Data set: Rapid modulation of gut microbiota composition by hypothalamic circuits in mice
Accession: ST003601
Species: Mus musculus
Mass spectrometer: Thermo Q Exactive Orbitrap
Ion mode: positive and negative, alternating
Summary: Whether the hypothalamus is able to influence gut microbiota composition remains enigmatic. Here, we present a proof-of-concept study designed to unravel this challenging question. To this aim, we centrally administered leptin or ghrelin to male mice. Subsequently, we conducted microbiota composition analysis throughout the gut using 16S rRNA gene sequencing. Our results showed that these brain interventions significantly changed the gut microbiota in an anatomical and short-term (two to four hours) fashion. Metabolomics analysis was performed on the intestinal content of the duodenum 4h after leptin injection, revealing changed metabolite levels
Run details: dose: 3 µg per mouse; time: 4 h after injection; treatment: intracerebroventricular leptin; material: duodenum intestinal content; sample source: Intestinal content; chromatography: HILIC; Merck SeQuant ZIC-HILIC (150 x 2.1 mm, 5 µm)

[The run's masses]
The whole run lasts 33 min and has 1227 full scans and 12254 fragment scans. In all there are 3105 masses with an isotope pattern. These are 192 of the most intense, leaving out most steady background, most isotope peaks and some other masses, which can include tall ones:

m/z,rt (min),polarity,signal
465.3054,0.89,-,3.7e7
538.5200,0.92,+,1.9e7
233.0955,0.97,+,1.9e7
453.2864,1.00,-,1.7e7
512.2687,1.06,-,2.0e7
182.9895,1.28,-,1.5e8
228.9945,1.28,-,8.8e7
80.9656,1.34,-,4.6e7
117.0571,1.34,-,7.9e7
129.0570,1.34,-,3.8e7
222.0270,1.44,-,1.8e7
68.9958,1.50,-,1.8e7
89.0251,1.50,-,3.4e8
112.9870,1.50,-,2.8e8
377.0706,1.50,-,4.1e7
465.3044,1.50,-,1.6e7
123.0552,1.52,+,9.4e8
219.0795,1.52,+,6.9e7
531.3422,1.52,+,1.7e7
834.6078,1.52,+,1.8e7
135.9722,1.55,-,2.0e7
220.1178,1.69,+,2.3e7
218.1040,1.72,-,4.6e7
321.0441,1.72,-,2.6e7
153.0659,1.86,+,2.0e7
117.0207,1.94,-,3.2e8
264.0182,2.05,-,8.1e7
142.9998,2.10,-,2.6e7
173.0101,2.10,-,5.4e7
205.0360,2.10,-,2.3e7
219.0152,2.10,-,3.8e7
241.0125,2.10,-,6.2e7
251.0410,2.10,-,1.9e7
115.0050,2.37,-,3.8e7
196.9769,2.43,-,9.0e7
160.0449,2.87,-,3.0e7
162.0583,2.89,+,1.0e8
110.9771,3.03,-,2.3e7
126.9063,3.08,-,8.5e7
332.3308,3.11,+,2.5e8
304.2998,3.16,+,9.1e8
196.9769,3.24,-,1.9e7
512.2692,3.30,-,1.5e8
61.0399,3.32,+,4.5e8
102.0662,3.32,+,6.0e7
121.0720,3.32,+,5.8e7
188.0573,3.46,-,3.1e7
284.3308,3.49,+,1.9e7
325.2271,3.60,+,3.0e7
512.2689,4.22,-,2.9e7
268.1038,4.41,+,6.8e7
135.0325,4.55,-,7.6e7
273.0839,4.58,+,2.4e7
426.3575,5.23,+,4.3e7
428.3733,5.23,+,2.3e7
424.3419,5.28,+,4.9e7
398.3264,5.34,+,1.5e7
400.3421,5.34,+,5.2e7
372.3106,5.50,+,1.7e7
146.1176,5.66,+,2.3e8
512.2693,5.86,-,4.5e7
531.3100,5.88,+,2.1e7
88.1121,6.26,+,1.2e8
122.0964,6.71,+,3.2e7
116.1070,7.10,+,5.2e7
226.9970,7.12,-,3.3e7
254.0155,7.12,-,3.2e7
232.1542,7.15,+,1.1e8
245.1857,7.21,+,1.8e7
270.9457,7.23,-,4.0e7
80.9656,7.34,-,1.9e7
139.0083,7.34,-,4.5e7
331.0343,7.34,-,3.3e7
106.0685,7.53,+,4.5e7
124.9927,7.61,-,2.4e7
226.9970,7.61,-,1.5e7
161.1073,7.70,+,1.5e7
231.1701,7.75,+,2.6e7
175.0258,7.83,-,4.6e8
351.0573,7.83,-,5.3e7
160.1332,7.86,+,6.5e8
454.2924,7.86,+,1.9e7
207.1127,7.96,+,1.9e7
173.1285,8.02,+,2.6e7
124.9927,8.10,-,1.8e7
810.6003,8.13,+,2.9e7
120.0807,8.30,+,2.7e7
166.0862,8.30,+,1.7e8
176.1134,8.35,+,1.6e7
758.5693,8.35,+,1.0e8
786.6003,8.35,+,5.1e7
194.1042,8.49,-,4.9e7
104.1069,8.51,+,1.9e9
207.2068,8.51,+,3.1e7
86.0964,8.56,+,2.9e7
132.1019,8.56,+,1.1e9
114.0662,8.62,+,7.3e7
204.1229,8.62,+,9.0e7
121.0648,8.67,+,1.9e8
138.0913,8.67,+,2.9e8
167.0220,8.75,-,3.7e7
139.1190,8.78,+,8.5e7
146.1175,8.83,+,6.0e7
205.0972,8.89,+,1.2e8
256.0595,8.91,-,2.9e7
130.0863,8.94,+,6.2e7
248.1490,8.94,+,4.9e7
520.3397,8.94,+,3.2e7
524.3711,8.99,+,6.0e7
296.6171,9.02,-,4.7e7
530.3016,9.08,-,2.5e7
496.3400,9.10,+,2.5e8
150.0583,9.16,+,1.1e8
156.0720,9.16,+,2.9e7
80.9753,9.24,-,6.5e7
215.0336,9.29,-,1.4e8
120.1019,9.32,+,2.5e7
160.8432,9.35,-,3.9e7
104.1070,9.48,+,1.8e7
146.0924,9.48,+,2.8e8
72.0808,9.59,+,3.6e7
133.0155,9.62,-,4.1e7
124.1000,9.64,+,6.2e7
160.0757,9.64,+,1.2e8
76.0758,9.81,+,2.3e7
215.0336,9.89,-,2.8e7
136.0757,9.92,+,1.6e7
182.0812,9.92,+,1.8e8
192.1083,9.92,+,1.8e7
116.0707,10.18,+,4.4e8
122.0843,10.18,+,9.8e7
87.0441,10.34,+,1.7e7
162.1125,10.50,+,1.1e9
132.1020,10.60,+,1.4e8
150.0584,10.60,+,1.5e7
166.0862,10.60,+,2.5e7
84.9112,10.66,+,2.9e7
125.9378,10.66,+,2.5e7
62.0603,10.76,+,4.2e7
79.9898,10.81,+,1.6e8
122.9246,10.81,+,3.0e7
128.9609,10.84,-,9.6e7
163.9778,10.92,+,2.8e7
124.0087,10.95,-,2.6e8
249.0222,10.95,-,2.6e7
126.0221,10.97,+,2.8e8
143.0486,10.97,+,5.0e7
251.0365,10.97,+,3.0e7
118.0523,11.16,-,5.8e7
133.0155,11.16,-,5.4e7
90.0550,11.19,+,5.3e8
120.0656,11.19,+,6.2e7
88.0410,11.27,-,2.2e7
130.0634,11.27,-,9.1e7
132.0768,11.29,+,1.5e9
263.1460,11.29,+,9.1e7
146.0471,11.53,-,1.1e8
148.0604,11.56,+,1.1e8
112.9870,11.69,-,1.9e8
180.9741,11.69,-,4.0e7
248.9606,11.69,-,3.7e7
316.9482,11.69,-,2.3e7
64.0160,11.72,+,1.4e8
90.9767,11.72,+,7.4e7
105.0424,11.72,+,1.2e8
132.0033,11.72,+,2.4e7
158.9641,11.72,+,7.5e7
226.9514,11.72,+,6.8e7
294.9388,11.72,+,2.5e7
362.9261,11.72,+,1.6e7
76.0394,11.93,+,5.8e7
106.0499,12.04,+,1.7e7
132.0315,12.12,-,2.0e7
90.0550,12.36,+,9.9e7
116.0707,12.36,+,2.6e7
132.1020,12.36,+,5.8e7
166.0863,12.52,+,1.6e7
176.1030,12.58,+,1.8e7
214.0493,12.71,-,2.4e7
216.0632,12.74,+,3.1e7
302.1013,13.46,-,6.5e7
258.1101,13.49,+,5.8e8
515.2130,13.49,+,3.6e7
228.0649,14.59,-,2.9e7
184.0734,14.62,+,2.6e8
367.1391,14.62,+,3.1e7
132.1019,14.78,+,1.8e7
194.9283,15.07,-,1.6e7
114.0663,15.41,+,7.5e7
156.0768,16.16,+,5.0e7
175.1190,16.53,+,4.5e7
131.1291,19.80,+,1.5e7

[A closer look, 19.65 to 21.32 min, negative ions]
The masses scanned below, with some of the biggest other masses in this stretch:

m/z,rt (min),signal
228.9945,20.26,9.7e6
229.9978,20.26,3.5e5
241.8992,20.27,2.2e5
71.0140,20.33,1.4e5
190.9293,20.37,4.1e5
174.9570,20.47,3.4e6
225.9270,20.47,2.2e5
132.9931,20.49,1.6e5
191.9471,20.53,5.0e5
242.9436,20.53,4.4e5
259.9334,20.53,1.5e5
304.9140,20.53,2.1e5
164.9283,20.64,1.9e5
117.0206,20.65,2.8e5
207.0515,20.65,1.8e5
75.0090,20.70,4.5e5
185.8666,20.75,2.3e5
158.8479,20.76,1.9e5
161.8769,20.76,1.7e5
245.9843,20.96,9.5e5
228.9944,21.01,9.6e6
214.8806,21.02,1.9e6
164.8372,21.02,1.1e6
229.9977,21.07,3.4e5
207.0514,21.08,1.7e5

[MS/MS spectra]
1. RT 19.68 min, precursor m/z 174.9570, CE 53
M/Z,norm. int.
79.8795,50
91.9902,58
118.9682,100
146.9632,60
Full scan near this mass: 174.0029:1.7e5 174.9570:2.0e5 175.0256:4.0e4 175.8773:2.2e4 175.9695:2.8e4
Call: Reads as inorganic or metal-containing ion.

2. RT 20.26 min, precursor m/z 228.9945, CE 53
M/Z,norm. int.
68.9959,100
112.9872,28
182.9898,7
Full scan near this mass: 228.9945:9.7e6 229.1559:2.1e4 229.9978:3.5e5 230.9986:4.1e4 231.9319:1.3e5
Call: Tentative composition C4H3F6O4-.
Peaks: 68.9959 CF3- loss of C3H3F3O4 | 182.9898 C3HF6O2- loss of CH2O2

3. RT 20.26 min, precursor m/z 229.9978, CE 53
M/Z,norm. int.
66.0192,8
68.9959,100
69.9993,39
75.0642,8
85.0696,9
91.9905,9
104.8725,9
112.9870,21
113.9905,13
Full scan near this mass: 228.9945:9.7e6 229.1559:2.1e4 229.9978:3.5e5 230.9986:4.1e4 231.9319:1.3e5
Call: Tentative composition C4H3F6O4-. The selected precursor is its M+1 isotope peak.

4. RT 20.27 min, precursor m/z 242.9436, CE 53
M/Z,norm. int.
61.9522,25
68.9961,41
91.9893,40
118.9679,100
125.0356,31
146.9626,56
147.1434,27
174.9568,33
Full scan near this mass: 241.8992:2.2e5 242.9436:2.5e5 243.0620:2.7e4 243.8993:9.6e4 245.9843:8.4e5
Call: Reads as inorganic or metal-containing ion.

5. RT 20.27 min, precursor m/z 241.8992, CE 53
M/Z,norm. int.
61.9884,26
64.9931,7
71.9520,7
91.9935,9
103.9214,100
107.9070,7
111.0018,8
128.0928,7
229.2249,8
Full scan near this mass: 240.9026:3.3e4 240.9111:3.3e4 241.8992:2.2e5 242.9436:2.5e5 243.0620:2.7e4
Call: Reads as inorganic or metal-containing ion. This scan alone may not settle the call.

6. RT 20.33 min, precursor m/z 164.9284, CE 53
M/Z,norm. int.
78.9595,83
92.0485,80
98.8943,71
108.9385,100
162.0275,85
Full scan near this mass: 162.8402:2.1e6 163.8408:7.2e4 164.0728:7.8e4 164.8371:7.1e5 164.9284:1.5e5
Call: Reads as inorganic or metal-containing ion. The spectrum may be mixed.

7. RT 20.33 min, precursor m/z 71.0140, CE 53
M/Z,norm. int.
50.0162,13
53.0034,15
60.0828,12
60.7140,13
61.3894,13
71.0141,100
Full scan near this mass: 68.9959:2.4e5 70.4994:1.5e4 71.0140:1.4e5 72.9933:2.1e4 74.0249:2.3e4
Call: Tentative composition C3H3O2-.

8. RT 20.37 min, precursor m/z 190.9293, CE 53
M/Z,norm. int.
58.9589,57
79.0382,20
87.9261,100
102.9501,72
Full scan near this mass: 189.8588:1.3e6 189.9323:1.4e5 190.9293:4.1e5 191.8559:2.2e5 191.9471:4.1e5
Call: Reads as inorganic or metal-containing ion.

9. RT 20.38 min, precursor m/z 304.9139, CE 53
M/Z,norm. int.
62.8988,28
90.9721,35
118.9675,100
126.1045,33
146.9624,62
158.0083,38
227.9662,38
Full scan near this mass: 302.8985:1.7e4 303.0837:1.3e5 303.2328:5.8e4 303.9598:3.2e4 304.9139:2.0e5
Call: Reads as inorganic or metal-containing ion.

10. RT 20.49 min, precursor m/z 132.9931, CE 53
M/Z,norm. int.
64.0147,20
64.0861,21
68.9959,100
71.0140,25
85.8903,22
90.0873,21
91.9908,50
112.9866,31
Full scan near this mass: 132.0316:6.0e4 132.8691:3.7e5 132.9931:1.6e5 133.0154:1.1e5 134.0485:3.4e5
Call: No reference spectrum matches. No formula scored well. Mass differences fit HF to 112.9866. Fragments with one fitting formula: 71.0140 C3H3O2-. The spectrum may be mixed.

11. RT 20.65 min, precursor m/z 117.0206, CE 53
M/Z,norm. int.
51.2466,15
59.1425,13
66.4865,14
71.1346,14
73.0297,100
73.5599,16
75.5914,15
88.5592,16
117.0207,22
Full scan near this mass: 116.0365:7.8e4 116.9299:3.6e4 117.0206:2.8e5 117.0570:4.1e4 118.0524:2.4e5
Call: Tentative composition C5HN4-. Another ion of the same compound would help confirm this.

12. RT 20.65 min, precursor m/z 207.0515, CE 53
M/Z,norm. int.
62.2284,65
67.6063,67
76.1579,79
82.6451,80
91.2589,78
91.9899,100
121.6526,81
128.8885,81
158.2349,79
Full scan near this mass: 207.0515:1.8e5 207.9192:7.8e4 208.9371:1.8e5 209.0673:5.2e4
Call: Tentative composition C7H11O7-. This scan alone may not settle the call. Some main peaks are unassigned, so the spectrum may be mixed.

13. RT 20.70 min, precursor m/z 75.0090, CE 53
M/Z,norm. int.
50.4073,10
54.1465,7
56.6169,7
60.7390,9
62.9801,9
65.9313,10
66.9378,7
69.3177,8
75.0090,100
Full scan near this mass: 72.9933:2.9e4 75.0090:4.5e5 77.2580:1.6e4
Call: Tentative composition C2H3O3-. This scan alone may not settle the call.

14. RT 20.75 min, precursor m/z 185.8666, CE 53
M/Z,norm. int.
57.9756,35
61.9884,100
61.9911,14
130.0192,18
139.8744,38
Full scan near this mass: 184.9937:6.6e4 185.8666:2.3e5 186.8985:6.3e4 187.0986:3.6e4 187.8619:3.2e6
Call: Reads as inorganic or metal-containing ion. This scan alone may not settle the call.

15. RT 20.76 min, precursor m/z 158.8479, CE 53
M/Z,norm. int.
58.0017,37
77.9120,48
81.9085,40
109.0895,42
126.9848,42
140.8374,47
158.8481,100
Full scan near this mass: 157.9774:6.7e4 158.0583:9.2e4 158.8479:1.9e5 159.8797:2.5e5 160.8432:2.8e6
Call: Reads as inorganic or metal-containing ion.

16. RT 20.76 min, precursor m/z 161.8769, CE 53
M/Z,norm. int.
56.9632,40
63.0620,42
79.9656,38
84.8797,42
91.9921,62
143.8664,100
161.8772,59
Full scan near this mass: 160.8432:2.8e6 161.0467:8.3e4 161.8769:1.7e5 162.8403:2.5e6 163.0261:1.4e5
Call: Reads as inorganic or metal-containing ion.

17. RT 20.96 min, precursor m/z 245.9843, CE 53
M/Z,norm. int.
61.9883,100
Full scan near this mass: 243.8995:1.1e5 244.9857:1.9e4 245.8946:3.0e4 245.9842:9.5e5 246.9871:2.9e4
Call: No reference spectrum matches. Formula candidates: C4H9NO7PS- 0.23.

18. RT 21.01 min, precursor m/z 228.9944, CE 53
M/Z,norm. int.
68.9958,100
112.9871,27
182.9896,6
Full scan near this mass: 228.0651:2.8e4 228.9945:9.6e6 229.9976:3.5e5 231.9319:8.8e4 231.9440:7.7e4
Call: Tentative composition C4H3F6O4-.
Peaks: 68.9958 CF3- loss of C3H3F3O4 | 182.9896 C3HF6O2- loss of CH2O2

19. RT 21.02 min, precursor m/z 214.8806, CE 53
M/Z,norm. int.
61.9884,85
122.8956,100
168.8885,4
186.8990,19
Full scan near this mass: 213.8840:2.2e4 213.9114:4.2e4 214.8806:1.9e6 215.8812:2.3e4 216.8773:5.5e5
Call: Reads as inorganic or metal-containing ion.

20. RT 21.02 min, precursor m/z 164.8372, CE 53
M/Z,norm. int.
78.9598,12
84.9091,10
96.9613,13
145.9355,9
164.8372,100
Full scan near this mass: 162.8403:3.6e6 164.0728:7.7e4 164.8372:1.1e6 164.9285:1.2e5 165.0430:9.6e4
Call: Reads as inorganic or metal-containing ion.

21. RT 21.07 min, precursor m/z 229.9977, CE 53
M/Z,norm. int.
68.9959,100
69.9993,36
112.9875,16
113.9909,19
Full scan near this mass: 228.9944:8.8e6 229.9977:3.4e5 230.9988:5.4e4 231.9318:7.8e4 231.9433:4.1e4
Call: Tentative composition C4H3F6O4-. The selected precursor is its M+1 isotope peak.

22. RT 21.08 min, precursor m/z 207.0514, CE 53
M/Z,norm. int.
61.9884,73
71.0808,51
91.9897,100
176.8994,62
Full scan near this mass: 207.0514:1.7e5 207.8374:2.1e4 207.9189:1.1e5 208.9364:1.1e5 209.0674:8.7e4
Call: Tentative composition C7H11O7-. This scan alone may not settle the call. Some main peaks are unassigned, so the spectrum may be mixed.

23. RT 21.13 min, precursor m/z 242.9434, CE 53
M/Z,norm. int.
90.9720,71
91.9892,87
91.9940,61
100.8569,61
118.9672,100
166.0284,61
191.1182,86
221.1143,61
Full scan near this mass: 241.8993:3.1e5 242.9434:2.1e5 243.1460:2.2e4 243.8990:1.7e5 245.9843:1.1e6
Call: Reads as inorganic or metal-containing ion. This scan alone may not settle the call.

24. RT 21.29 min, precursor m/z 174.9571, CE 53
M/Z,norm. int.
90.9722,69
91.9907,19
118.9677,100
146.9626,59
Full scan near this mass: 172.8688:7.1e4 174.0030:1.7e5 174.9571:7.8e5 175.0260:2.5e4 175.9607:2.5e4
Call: Reads as inorganic or metal-containing ion. This scan alone may not settle the call.

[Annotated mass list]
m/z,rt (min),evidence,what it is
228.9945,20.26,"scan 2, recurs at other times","tentatively C4H3F6O4- (perhaps background, or a peak's tail)"
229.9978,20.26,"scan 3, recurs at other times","perhaps an isotope peak of C4H3F6O4- (perhaps background, or a peak's tail)"
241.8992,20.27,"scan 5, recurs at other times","probably an inorganic or metal-containing ion (perhaps background, or a peak's tail)"
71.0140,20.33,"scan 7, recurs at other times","tentatively C3H3O2- (perhaps background, or a peak's tail)"
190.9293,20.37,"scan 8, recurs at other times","probably an inorganic or metal-containing ion (perhaps background, or a peak's tail)"
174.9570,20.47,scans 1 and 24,probably an inorganic or metal-containing ion
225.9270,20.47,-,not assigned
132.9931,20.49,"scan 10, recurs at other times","not assigned (perhaps background, or a peak's tail)"
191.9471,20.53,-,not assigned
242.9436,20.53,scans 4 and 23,probably an inorganic or metal-containing ion
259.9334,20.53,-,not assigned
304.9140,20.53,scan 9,probably an inorganic or metal-containing ion
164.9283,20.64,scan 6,probably an inorganic or metal-containing ion
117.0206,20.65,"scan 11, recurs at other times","tentatively C5HN4- (perhaps background, or a peak's tail)"
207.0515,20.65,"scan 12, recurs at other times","tentatively C7H11O7- (the spectrum may be mixed) (perhaps background, or a peak's tail)"
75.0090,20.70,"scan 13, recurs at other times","tentatively C2H3O3- (perhaps background, or a peak's tail)"
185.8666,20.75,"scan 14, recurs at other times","probably an inorganic or metal-containing ion (perhaps background, or a peak's tail)"
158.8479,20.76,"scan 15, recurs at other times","probably an inorganic or metal-containing ion (perhaps background, or a peak's tail)"
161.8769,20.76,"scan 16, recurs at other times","probably an inorganic or metal-containing ion (perhaps background, or a peak's tail)"
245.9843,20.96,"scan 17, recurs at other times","not assigned (perhaps background, or a peak's tail)"
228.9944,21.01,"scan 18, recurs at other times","tentatively C4H3F6O4- (perhaps background, or a peak's tail)"
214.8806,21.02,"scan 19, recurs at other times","probably an inorganic or metal-containing ion (perhaps background, or a peak's tail)"
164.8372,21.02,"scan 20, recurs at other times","probably an inorganic or metal-containing ion (perhaps background, or a peak's tail)"
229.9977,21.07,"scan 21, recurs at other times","perhaps an isotope peak of C4H3F6O4- (perhaps background, or a peak's tail)"
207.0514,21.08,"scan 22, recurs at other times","tentatively C7H11O7- (the spectrum may be mixed) (perhaps background, or a peak's tail)"